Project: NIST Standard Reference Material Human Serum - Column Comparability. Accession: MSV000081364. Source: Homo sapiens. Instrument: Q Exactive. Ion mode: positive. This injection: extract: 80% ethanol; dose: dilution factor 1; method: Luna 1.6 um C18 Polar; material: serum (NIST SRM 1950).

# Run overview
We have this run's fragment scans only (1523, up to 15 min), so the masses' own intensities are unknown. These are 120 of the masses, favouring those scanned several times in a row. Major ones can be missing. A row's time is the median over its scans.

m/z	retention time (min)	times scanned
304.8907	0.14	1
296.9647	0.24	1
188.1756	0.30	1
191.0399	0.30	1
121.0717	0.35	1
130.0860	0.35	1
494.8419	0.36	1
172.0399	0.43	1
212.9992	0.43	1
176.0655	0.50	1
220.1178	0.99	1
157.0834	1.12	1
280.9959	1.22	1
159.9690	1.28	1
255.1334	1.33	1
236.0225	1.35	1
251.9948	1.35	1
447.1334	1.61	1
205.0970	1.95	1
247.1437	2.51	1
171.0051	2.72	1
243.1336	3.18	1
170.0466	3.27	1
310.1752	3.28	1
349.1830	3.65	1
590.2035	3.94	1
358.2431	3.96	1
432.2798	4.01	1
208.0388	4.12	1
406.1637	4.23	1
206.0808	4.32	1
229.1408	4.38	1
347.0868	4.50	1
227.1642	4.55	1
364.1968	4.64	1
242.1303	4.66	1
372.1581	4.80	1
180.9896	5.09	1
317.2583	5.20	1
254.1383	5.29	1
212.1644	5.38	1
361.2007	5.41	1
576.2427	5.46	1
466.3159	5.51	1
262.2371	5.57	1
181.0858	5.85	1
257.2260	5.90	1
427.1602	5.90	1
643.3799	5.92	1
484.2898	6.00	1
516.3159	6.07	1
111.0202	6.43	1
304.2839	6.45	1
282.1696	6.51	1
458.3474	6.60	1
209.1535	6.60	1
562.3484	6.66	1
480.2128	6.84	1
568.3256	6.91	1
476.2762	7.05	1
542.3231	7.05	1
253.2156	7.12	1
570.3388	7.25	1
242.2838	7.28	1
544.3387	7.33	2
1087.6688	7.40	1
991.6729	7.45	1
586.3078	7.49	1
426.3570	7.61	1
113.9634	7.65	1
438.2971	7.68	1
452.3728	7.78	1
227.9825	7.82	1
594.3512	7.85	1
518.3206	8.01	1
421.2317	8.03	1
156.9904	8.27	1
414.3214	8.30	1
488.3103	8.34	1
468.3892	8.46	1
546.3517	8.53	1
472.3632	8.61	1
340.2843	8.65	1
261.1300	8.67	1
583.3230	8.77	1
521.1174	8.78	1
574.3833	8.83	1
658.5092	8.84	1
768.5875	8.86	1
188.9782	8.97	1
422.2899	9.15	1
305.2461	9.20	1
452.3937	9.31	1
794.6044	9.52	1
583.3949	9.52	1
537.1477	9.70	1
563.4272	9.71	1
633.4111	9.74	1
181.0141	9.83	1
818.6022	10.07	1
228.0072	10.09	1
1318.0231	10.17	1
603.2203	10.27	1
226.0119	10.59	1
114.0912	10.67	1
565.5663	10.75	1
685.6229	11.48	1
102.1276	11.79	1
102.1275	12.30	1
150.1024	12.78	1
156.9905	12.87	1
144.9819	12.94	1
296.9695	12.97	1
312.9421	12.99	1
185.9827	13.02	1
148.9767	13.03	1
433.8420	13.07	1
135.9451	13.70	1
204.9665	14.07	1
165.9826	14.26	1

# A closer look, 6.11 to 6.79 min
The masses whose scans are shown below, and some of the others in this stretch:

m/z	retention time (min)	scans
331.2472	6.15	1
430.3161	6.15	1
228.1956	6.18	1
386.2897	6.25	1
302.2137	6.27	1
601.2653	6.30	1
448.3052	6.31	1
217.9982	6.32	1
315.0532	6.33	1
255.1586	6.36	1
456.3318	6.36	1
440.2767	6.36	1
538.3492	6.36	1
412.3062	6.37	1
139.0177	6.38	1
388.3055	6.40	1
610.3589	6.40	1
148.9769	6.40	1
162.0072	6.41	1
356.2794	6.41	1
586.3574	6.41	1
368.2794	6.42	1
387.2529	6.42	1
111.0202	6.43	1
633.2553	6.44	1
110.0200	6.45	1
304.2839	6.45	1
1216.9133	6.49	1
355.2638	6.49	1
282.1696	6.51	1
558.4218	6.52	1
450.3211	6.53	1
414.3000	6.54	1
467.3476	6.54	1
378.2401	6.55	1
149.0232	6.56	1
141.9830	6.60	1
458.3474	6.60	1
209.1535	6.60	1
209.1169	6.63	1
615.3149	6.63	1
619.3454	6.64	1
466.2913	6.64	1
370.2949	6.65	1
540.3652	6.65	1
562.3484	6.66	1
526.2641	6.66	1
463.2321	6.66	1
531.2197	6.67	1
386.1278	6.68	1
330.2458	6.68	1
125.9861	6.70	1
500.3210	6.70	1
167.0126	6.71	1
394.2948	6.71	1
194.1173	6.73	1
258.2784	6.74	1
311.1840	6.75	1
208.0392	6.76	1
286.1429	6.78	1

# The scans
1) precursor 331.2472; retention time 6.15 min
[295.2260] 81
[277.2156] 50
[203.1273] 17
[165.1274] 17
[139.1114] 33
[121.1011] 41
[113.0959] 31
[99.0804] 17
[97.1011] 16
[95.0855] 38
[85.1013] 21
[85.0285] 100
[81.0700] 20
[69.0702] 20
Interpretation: C18H35O5+; most likely C18H34O5 as [M+H]+. No structure assigned. Estimated probability 0.93.
Annotated peaks:
  69.0702 C5H9+
  81.0700 C6H9+
  85.0285 C4H5O2+
  85.1013 C6H13+
  95.0855 C7H11+
  97.1011 C7H13+
  99.0804 C6H11O+
  113.0959 C7H13O+
  121.1011 C9H13+
  139.1114 C9H15O+ (loss of C9H20O4)
  165.1274 C11H17O+
  203.1273 C10H19O4+ (loss of C8H16O)
  277.2156 C18H29O2+ (loss of 3 H2O)
  295.2260 C18H31O3+ (loss of 2 H2O)

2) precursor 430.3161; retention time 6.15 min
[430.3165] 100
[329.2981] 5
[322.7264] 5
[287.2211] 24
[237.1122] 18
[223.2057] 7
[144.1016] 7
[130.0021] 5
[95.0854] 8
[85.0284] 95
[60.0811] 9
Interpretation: Fragments are those of a acylcarnitine. Mass fits CAR 16:1;O2, C23H43NO6, as [M+H]+.
Annotated peaks:
  60.0811 C3H10N+
  85.0284 C4H5O2+
  95.0854 C7H11+
  144.1016 C7H14NO2+
  223.2057 C15H27O+
  287.2211 C16H31O4+ (loss of C7H13NO2)
  430.3165 precursor

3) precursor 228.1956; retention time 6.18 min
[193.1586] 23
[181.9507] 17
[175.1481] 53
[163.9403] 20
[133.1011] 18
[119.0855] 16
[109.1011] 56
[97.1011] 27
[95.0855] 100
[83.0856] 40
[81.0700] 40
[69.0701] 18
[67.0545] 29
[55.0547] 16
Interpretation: Composition C13H26NO2+; not identified further. Estimated probability 1.00. Likely class: Fatty Acyls.
Annotated peaks:
  55.0547 C4H7+ (loss of C9H19NO2)
  67.0545 C5H7+ (loss of C8H19NO2)
  69.0701 C5H9+ (loss of C8H17NO2)
  81.0700 C6H9+ (loss of C7H17NO2)
  83.0856 C6H11+ (loss of C7H15NO2)
  95.0855 C7H11+ (loss of C6H15NO2)
  97.1011 C7H13+ (loss of C6H13NO2)
  109.1011 C8H13+ (loss of C5H13NO2)
  119.0855 C9H11+
  133.1011 C10H13+
  175.1481 C13H19+ (loss of 2 H2O + NH3)
  193.1586 C13H21O+ (loss of H2O + NH3)

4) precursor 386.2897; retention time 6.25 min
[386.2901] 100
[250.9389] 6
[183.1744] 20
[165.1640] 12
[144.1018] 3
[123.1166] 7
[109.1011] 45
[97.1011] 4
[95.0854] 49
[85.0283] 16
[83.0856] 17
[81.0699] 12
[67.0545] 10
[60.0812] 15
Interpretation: C21H40NO5+; most likely C21H39NO5 as [M+H]+. No structure assigned. Estimated probability 0.82.
Annotated peaks:
  60.0812 C3H10N+
  67.0545 C5H7+
  81.0699 C6H9+
  83.0856 C6H11+
  85.0283 C4H5O2+
  95.0854 C7H11+
  97.1011 C7H13+
  109.1011 C8H13+
  123.1166 C9H15+
  144.1018 C7H14NO2+
  165.1640 C12H21+
  183.1744 C12H23O+
  386.2901 precursor

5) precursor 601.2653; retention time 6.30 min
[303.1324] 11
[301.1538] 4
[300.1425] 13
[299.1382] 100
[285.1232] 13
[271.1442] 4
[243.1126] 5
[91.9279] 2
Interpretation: Composition C33H37N4O7+; not identified further. Estimated probability 0.95.
Annotated peaks:
  243.1126 C14H15N2O2+
  271.1442 C16H19N2O2+
  285.1232 C16H17N2O3+
  299.1382 C17H19N2O3+
  301.1538 C17H21N2O3+
  303.1324 C16H19N2O4+

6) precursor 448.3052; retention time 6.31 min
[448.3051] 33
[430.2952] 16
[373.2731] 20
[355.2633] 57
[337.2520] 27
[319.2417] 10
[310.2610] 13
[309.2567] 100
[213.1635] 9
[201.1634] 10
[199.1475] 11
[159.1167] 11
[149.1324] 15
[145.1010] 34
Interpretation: Composition C26H42NO5+; not identified further. Estimated probability 1.00.
Annotated peaks:
  145.1010 C11H13+
  149.1324 C11H17+
  159.1167 C12H15+
  199.1475 C15H19+
  201.1634 C15H21+
  213.1635 C16H21+
  309.2567 C23H33+ (loss of C3H9NO5)
  319.2417 C24H31+
  337.2520 C24H33O+
  355.2633 C24H35O2+ (loss of C2H7NO3)
  373.2731 C24H37O3+ (loss of C2H5NO2)
  430.2952 C26H40NO4+ (loss of H2O)
  448.3051 precursor

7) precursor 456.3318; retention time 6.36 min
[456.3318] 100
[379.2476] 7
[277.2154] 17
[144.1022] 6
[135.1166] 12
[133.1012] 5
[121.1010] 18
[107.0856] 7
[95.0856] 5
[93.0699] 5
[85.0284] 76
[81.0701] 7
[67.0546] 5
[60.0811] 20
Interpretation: acylcarnitine; CAR 18:2;O2; C25H45NO6; [M+H]+.
Annotated peaks:
  60.0811 C3H10N+
  67.0546 C5H7+
  81.0701 C6H9+
  85.0284 C4H5O2+
  93.0699 C7H9+
  95.0856 C7H11+
  107.0856 C8H11+
  121.1010 C9H13+
  133.1012 C10H13+
  135.1166 C10H15+
  144.1022 C7H14NO2+
  277.2154 C18H29O2+ (loss of C7H17NO4)
  379.2476 C22H35O5+
  456.3318 precursor

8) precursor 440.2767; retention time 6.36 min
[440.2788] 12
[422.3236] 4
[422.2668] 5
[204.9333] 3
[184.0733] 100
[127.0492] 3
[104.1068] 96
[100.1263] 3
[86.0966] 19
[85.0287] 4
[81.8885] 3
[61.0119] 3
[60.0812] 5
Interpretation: Lipid: LPC 12:0 (C20H42NO7P, [M+H]+).
Annotated peaks:
  60.0812 C3H10N+
  85.0287 C4H5O2+
  86.0966 C5H12N+
  104.1068 C5H14NO+
  184.0733 C5H15NO4P+
  422.2668 C20H41NO6P+ (loss of H2O)
  440.2788 precursor

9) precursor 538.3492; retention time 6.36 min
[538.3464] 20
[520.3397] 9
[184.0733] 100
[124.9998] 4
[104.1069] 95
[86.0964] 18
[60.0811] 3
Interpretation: [M+H]+ of LPC 18:1;O, C26H52NO8P. Estimated probability 0.91.
Annotated peaks:
  86.0964 C5H12N+
  104.1069 C5H14NO+
  124.9998 C2H6O4P+
  184.0733 C5H15NO4P+
  520.3397 C26H51NO7P+ (loss of H2O)
  538.3464 precursor

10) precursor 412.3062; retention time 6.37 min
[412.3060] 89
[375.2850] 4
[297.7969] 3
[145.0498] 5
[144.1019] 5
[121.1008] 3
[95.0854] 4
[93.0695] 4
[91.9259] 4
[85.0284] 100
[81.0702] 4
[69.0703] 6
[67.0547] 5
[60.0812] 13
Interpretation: acylcarnitine; CAR 16:2;O; C23H41NO5; [M+H]+. Only the carbons, unsaturation and extra oxygens of the chain are known.
Annotated peaks:
  60.0812 C3H10N+
  67.0547 C5H7+
  69.0703 C5H9+
  81.0702 C6H9+
  85.0284 C4H5O2+
  144.1019 C7H14NO2+
  145.0498 C6H9O4+
  412.3060 precursor

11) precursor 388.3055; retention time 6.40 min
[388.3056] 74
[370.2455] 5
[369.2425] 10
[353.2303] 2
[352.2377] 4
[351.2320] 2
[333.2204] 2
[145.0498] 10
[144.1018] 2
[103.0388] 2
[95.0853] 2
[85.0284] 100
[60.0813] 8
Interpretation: CAR 14:0;O, C21H41NO5, [M+H]+; acylcarnitine by its class-specific fragments.
Annotated peaks:
  60.0813 C3H10N+
  85.0284 C4H5O2+
  145.0498 C6H9O4+
  388.3056 precursor

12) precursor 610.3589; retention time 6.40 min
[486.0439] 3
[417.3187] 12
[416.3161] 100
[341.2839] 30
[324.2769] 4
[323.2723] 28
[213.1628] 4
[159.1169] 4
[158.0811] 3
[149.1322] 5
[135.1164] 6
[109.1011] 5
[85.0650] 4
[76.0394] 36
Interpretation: [M+H]+ of C32H51NO10; a weak lead is CC(CCC(=O)NCC(=O)O)C1CCC2C3CCC4CC(OC5OC(C(=O)O)C(O)C(O)C5O)CCC4(C)C3CCC12C or something close to it. Estimated probability 0.52. Likely class: Steroids and steroid derivatives.
Ranked candidates for C32H51NO10 [M+H]+:
  0.33 CC(CCC(=O)NCC(=O)O)C1CCC2C3CCC4CC(OC5OC(C(=O)O)C(O)C(O)C5O)CCC4(C)C3CCC12C
  0.04 CC(CCC(=O)NCC(=O)O)C1CCC2C3CCC4CC(OC(=O)C(O)C(O)C(O)C(O)C=O)CCC4(C)C3CCC12C (in silico)
  0.63 none of these
Annotated peaks:
  76.0394 C2H6NO2+
  109.1011 C8H13+
  135.1164 C10H15+
  149.1322 C11H17+
  159.1169 C12H15+
  213.1628 C16H21+
  323.2723 C24H35+
  341.2839 C24H37O+
  416.3161 C26H42NO3+ (loss of C6H10O7)

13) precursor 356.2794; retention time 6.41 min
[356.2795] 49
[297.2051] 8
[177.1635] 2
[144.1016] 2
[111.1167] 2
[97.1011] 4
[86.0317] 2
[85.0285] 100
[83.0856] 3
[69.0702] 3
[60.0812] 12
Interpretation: Level 3: CAR 13:1 | C20H37NO4 | [M+H]+.
Annotated peaks:
  60.0812 C3H10N+
  85.0285 C4H5O2+
  97.1011 C7H13+
  297.2051 C17H29O4+ (loss of C3H9N)
  356.2795 precursor

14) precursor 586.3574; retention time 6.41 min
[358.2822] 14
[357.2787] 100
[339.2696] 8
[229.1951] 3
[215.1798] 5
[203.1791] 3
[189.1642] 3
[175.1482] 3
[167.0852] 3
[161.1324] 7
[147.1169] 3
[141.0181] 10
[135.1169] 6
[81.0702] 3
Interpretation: C30H52NO10+; most likely C30H48O10 as [M+NH4]+. No structure assigned. Estimated probability 0.98.
Ranked candidates for C30H48O10 [M+NH4]+:
  0.14 CC(CCC(=O)O)C1CCC2C3C(O)CC4CC(OC5OC(C(=O)O)C(O)C(O)C5O)CCC4(C)C3CCC12C
  0.11 chenodeoxycholoyl-24-O-(beta-glucuronate), CC(CCC(=O)OC1OC(C(=O)O)C(O)C(O)C1O)C1CCC2C3C(O)CC4CC(O)CCC4(C)C3CCC12C
  0.06 hyodeoxycholate 6-O-(beta-glucuronate), CC(CCC(=O)O)C1CCC2C3CC(OC4OC(C(=O)O)C(O)C(O)C4O)C4CC(O)CCC4(C)C3CCC12C
  0.05 deoxycholic acid 3-glucuronide, CC(CCC(=O)O)C1CCC2C3CCC4CC(OC5OC(C(=O)O)C(O)C(O)C5O)CCC4(C)C3CC(O)C12C
  0.64 none of these
Annotated peaks:
  135.1169 C10H15+
  141.0181 C6H5O4+
  161.1324 C12H17+
  215.1798 C16H23+
  357.2787 C24H37O2+

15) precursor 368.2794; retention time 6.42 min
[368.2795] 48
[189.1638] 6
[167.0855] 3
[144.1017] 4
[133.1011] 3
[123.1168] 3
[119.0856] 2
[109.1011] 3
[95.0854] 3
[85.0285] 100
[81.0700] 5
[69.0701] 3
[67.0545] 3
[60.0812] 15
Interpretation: [M+H]+ of CAR 14:2, C21H37NO4 (rule-based lipid annotation).
Annotated peaks:
  60.0812 C3H10N+
  81.0700 C6H9+
  85.0285 C4H5O2+
  189.1638 C14H21+ (loss of C7H17NO4)
  368.2795 precursor

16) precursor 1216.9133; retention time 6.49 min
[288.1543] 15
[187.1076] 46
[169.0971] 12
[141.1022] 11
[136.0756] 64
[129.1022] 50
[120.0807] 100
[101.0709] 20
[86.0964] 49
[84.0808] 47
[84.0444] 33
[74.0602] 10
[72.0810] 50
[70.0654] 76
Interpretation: Small ions: 169.0971 C8H13N2O2+, 141.1022 C7H13N2O+, 136.0756 C8H10NO+, 129.1022 C6H13N2O+, 120.0807 C8H10N+, 101.0709 C4H9N2O+, 86.0964 C5H12N+, 84.0808 C5H10N+, 84.0444 C4H6NO+, 74.0602 C3H8NO+, 72.0810 C4H10N+, 70.0654 C4H8N+.

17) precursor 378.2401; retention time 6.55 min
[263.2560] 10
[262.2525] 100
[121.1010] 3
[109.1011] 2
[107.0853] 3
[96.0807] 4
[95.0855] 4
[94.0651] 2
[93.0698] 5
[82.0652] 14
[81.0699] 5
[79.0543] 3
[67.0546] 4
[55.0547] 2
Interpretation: Composition C18H37NO5P+; not identified further.

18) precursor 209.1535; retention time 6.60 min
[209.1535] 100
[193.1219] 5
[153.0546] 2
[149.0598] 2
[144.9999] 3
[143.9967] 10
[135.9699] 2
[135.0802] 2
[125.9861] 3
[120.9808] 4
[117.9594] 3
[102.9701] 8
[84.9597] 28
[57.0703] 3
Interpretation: Best ion formula, uncertain: C13H21O2+. The call may need more than this one scan.

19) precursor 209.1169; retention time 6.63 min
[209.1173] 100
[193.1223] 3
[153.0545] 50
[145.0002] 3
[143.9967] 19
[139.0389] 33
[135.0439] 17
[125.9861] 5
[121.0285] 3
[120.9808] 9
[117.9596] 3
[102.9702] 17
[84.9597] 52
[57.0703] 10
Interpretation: Composition C12H17O3+; not identified further. This scan alone may not settle the call. Estimated probability 0.96.
Ranked candidates for C12H16O3 [M+H]+:
  0.10 Primin, CCCCCC1=CC(=O)C=C(OC)C1=O
  0.05 methyl 4-butoxybenzoate, CCCCOc1ccc(C(=O)OC)cc1
  0.04 2,2,4-trimethyl-3,4-dihydrochromene-6,7-diol, CC1CC(C)(C)Oc2cc(O)c(O)cc21
  0.81 none of these
Annotated peaks:
  57.0703 C4H9+ (loss of C8H8O3)
  121.0285 C7H5O2+ (loss of C5H12O)
  135.0439 C8H7O2+ (loss of C4H10O)
  139.0389 C7H7O3+ (loss of C5H10)
  153.0545 C8H9O3+ (loss of C4H8)
  209.1173 precursor

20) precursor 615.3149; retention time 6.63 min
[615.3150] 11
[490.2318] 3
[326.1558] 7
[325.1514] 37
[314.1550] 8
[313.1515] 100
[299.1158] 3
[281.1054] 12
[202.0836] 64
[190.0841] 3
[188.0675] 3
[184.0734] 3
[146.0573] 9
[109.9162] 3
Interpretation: [M+Na]+ of C33H44N4O6, probably Urobilinogen, CCC1=C(C)C(Cc2[nH]c(Cc3[nH]c(CC4NC(=O)C(C)=C4CC)c(C)c3CCC(=O)O)c(CCC(=O)O)c2C)NC1=O. Estimated probability 0.73.
Ranked candidates for C33H44N4O6 [M+Na]+:
  0.73 Urobilinogen, CCC1=C(C)C(Cc2[nH]c(Cc3[nH]c(CC4NC(=O)C(C)=C4CC)c(C)c3CCC(=O)O)c(CCC(=O)O)c2C)NC1=O
  0.08 CCC1=C(C)C(Cc2[nH]c(Cc3[nH]c(CC4NC(=O)C(CC)=C4C)c(C)c3CCC(=O)O)c(CCC(=O)O)c2C)NC1=O
  0.19 none of these
Annotated peaks:
  146.0573 C7H9NNaO+
  202.0836 C10H13NNaO2+
  281.1054 C18H14N2Na+
  615.3150 precursor

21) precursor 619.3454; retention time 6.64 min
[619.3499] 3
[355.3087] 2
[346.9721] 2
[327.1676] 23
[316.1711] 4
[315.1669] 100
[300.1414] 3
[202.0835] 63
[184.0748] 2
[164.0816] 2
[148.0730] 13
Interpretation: [M+Na]+ of C33H48N4O6, probably Stercobilinogen, CCC1C(=O)NC(Cc2[nH]c(Cc3[nH]c(CC4NC(=O)C(C)C4CC)c(C)c3CCC(=O)O)c(CCC(=O)O)c2C)C1C. Estimated probability 0.77.
Ranked candidates for C33H48N4O6 [M+Na]+:
  0.77 Stercobilinogen, CCC1C(=O)NC(Cc2[nH]c(Cc3[nH]c(CC4NC(=O)C(C)C4CC)c(C)c3CCC(=O)O)c(CCC(=O)O)c2C)C1C
  0.23 none of these
Annotated peaks:
  148.0730 C7H11NNaO+
  202.0835 C10H13NNaO2+
  327.1676 C17H24N2NaO3+
  619.3499 precursor

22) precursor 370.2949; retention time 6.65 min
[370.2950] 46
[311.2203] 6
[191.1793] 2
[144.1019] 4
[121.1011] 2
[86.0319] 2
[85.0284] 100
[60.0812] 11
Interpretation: C21H40NO4+; most likely C21H40NO4 as [M]+. No structure assigned. Estimated probability 0.89. Likely class: Fatty Acyls.
Annotated peaks:
  60.0812 C3H10N+
  85.0284 C4H5O2+
  311.2203 C18H31O4+ (loss of C3H9N)
  370.2950 precursor

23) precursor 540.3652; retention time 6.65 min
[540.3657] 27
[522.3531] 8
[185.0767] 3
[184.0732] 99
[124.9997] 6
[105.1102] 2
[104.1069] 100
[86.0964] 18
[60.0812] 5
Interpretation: C26H55NO8P+; most likely C26H54NO8P as [M+H]+. No structure assigned. Estimated probability 0.94.
Annotated peaks:
  60.0812 C3H10N+
  86.0964 C5H12N+
  104.1069 C5H14NO+
  124.9997 C2H6O4P+
  184.0732 C5H15NO4P+
  522.3531 C26H53NO7P+ (loss of H2O)
  540.3657 precursor

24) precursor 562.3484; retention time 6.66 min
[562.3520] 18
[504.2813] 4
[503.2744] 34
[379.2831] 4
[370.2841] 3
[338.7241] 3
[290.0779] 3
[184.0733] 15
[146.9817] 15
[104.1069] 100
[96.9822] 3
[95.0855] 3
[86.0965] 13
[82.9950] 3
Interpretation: Elutes with scan 23, and together they fit one molecule, C26H54NO8P, as [M+H]+ there and [M+Na]+ here. A weak lead: LPC 18:0;O, C26H54NO8P, [M+Na]+. Estimated probability 0.88.
Annotated peaks:
  86.0965 C5H12N+
  104.1069 C5H14NO+
  146.9817 C2H5NaO4P+
  503.2744 C23H45NaO8P+ (loss of C3H9N)
  562.3520 precursor

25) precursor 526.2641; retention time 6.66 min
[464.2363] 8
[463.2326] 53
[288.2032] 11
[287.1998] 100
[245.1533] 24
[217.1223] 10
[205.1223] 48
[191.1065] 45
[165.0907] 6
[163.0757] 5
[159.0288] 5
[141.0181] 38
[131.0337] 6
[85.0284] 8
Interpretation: C26H40NO10+; most likely C26H36O10 as [M+NH4]+. No structure assigned. Estimated probability 0.88.
Annotated peaks:
  85.0284 C4H5O2+
  131.0337 C5H7O4+
  141.0181 C6H5O4+
  159.0288 C6H7O5+
  163.0757 C10H11O2+
  165.0907 C10H13O2+
  191.1065 C12H15O2+
  205.1223 C13H17O2+
  217.1223 C14H17O2+
  245.1533 C16H21O2+
  287.1998 C19H27O2+
  463.2326 C25H35O8+ (loss of CH5NO2)

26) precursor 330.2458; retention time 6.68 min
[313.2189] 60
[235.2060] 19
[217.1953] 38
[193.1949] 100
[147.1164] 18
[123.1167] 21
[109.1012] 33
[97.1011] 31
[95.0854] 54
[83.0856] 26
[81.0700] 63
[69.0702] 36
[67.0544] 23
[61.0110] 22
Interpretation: Ranked ion formulas (unconfirmed): C18H36NO2S+, score 0.61. The first would be C18H35NO2S as [M+H]+. Under C18H36NO2S+: assigned ions: 313.2189 C18H33O2S+, 235.2060 C16H27O+, 217.1953 C16H25+, 193.1949 C14H25+, 147.1164 C11H15+, 123.1167 C9H15+, 109.1012 C8H13+, 97.1011 C7H13+, 95.0854 C7H11+, 83.0856 C6H11+, 81.0700 C6H9+, 69.0702 C5H9+, 67.0544 C5H7+, 61.0110 C2H5S+. Precursor loses NH3 to 313.2189.

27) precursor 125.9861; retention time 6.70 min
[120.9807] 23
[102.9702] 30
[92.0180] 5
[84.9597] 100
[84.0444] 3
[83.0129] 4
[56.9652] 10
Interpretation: Likely calcium adduct ion: CaC3H4NO2+. Estimated probability 0.65.

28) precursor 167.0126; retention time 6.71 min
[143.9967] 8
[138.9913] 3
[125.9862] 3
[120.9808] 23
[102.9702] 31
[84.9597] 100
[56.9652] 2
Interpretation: Reads as inorganic or metal-containing ion. Estimated probability 0.80.

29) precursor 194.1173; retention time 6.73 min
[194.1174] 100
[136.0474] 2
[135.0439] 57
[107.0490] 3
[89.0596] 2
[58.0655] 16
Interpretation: C11H16NO2+; most likely C11H16NO2 as [M]+. No structure assigned. Estimated probability 0.88.
Ranked candidates for C11H16NO2 [M]+:
  0.56 (4-carboxyphenyl)methyl-trimethylazanium, C[N+](C)(C)Cc1ccc(C(=O)O)cc1
  0.06 (3-carboxyphenyl)methyl-trimethylazanium, C[N+](C)(C)Cc1cccc(C(=O)O)c1
  0.38 none of these
Annotated peaks:
  58.0655 C3H8N+ (loss of C8H8O2)
  107.0490 C7H7O+ (loss of C4H9NO)
  135.0439 C8H7O2+ (loss of C3H9N)
  194.1174 precursor

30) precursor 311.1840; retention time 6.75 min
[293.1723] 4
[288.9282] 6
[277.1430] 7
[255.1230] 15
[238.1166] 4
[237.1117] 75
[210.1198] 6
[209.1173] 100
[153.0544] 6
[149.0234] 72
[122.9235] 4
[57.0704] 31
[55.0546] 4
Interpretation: C17H27O5+; most likely C17H26O5 as [M+H]+. No structure assigned. Estimated probability 0.78.
Annotated peaks:
  55.0546 C4H7+
  57.0704 C4H9+
  149.0234 C8H5O3+
  153.0544 C8H9O3+ (loss of C9H18O2)
  209.1173 C12H17O3+ (loss of C5H10O2)
  237.1117 C13H17O4+ (loss of C4H10O)
  255.1230 C13H19O5+ (loss of C4H8)
  277.1430 C16H21O4+

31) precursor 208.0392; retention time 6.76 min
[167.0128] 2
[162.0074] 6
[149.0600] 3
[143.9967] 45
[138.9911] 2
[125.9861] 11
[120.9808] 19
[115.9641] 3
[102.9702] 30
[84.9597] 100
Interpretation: Likely calcium adduct ion: CaC7H10N3O2+. Estimated probability 0.80.

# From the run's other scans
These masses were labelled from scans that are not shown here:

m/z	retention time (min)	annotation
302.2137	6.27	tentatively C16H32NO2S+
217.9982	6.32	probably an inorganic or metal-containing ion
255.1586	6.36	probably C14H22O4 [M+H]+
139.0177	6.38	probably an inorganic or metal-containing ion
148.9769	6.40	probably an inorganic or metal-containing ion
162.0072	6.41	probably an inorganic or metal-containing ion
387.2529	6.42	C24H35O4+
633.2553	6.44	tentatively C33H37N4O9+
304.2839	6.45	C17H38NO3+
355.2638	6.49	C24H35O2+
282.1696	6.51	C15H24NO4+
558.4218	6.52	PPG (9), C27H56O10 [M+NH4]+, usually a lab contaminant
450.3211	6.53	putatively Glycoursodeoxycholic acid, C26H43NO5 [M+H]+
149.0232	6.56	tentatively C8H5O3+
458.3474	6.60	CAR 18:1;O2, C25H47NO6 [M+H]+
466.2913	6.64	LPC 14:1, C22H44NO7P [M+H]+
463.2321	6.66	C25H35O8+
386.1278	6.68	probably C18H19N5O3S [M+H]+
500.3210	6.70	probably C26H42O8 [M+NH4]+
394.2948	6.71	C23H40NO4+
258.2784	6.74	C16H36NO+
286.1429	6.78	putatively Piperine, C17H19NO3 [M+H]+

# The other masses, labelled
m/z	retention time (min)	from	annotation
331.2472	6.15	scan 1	probably C18H34O5 [M+H]+
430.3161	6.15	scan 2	CAR 16:1;O2, C23H43NO6 [M+H]+
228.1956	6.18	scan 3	C13H26NO2+
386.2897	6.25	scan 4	probably C21H39NO5 [M+H]+
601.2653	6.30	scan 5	C33H37N4O7+
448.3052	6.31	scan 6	C26H42NO5+
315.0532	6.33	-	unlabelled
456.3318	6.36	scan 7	CAR 18:2;O2, C25H45NO6 [M+H]+
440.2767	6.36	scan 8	LPC 12:0, C20H42NO7P [M+H]+
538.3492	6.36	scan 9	LPC 18:1;O, C26H52NO8P [M+H]+
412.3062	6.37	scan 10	CAR 16:2;O, C23H41NO5 [M+H]+
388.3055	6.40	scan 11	CAR 14:0;O, C21H41NO5 [M+H]+
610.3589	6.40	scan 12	tentatively CC(CCC(=O)NCC(=O)O)C1CCC2C3CCC4CC(OC5OC(C(=O)O)C(O)C(O)C5O)CCC4(C)C3CCC12C or an isomer, C32H51NO10 [M+H]+
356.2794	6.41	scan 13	CAR 13:1, C20H37NO4 [M+H]+
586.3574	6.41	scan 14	probably C30H48O10 [M+NH4]+
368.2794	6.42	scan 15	CAR 14:2, C21H37NO4 [M+H]+
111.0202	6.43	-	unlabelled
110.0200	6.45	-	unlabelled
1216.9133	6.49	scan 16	unlabelled
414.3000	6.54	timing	probably [M+H-2H2O]+ of the molecule that gives 450.3211 (putatively Glycoursodeoxycholic acid)
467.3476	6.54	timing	probably [M+NH4]+ of the molecule that gives 450.3211 (putatively Glycoursodeoxycholic acid)
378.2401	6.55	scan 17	probably C18H37NO5P+
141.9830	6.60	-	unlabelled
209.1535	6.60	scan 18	tentatively C13H21O2+
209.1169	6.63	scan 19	probably C12H17O3+
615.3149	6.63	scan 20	likely Urobilinogen, C33H44N4O6 [M+Na]+
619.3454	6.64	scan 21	likely Stercobilinogen, C33H48N4O6 [M+Na]+
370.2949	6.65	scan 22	probably C21H40NO4 [M]+
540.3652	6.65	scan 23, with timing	probably [M+H]+ of the molecule that gives 562.3484 (tentatively LPC 18:0;O)
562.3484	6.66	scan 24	tentatively LPC 18:0;O, C26H54NO8P [M+Na]+
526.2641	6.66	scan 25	probably C26H36O10 [M+NH4]+
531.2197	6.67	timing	probably [M+Na]+ of the molecule that gives 526.2641 (C26H36O10)
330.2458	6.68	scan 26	unlabelled
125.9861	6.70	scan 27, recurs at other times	probably a calcium adduct ion (perhaps background, or a peak's tail)
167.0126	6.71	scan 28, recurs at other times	probably an inorganic or metal-containing ion (perhaps background, or a peak's tail)
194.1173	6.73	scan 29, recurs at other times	probably C11H16NO2 [M]+ (perhaps background, or a peak's tail)
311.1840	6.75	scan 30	probably C17H26O5 [M+H]+
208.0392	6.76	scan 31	probably a calcium adduct ion

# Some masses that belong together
- At 6.53 min, 3 masses probably come from one molecule, putatively Glycoursodeoxycholic acid (C26H43NO5): 450.3211 [M+H]+, 467.3476 [M+NH4]+ and 414.3000 [M+H-2H2O]+.
- At 6.66 min, 2 masses probably come from one molecule, tentatively LPC 18:0;O (C26H54NO8P): 562.3484 [M+Na]+ and 540.3652 [M+H]+.
- At 6.66 min, 2 masses probably come from one molecule, C26H36O10: 526.2641 [M+NH4]+ and 531.2197 [M+Na]+.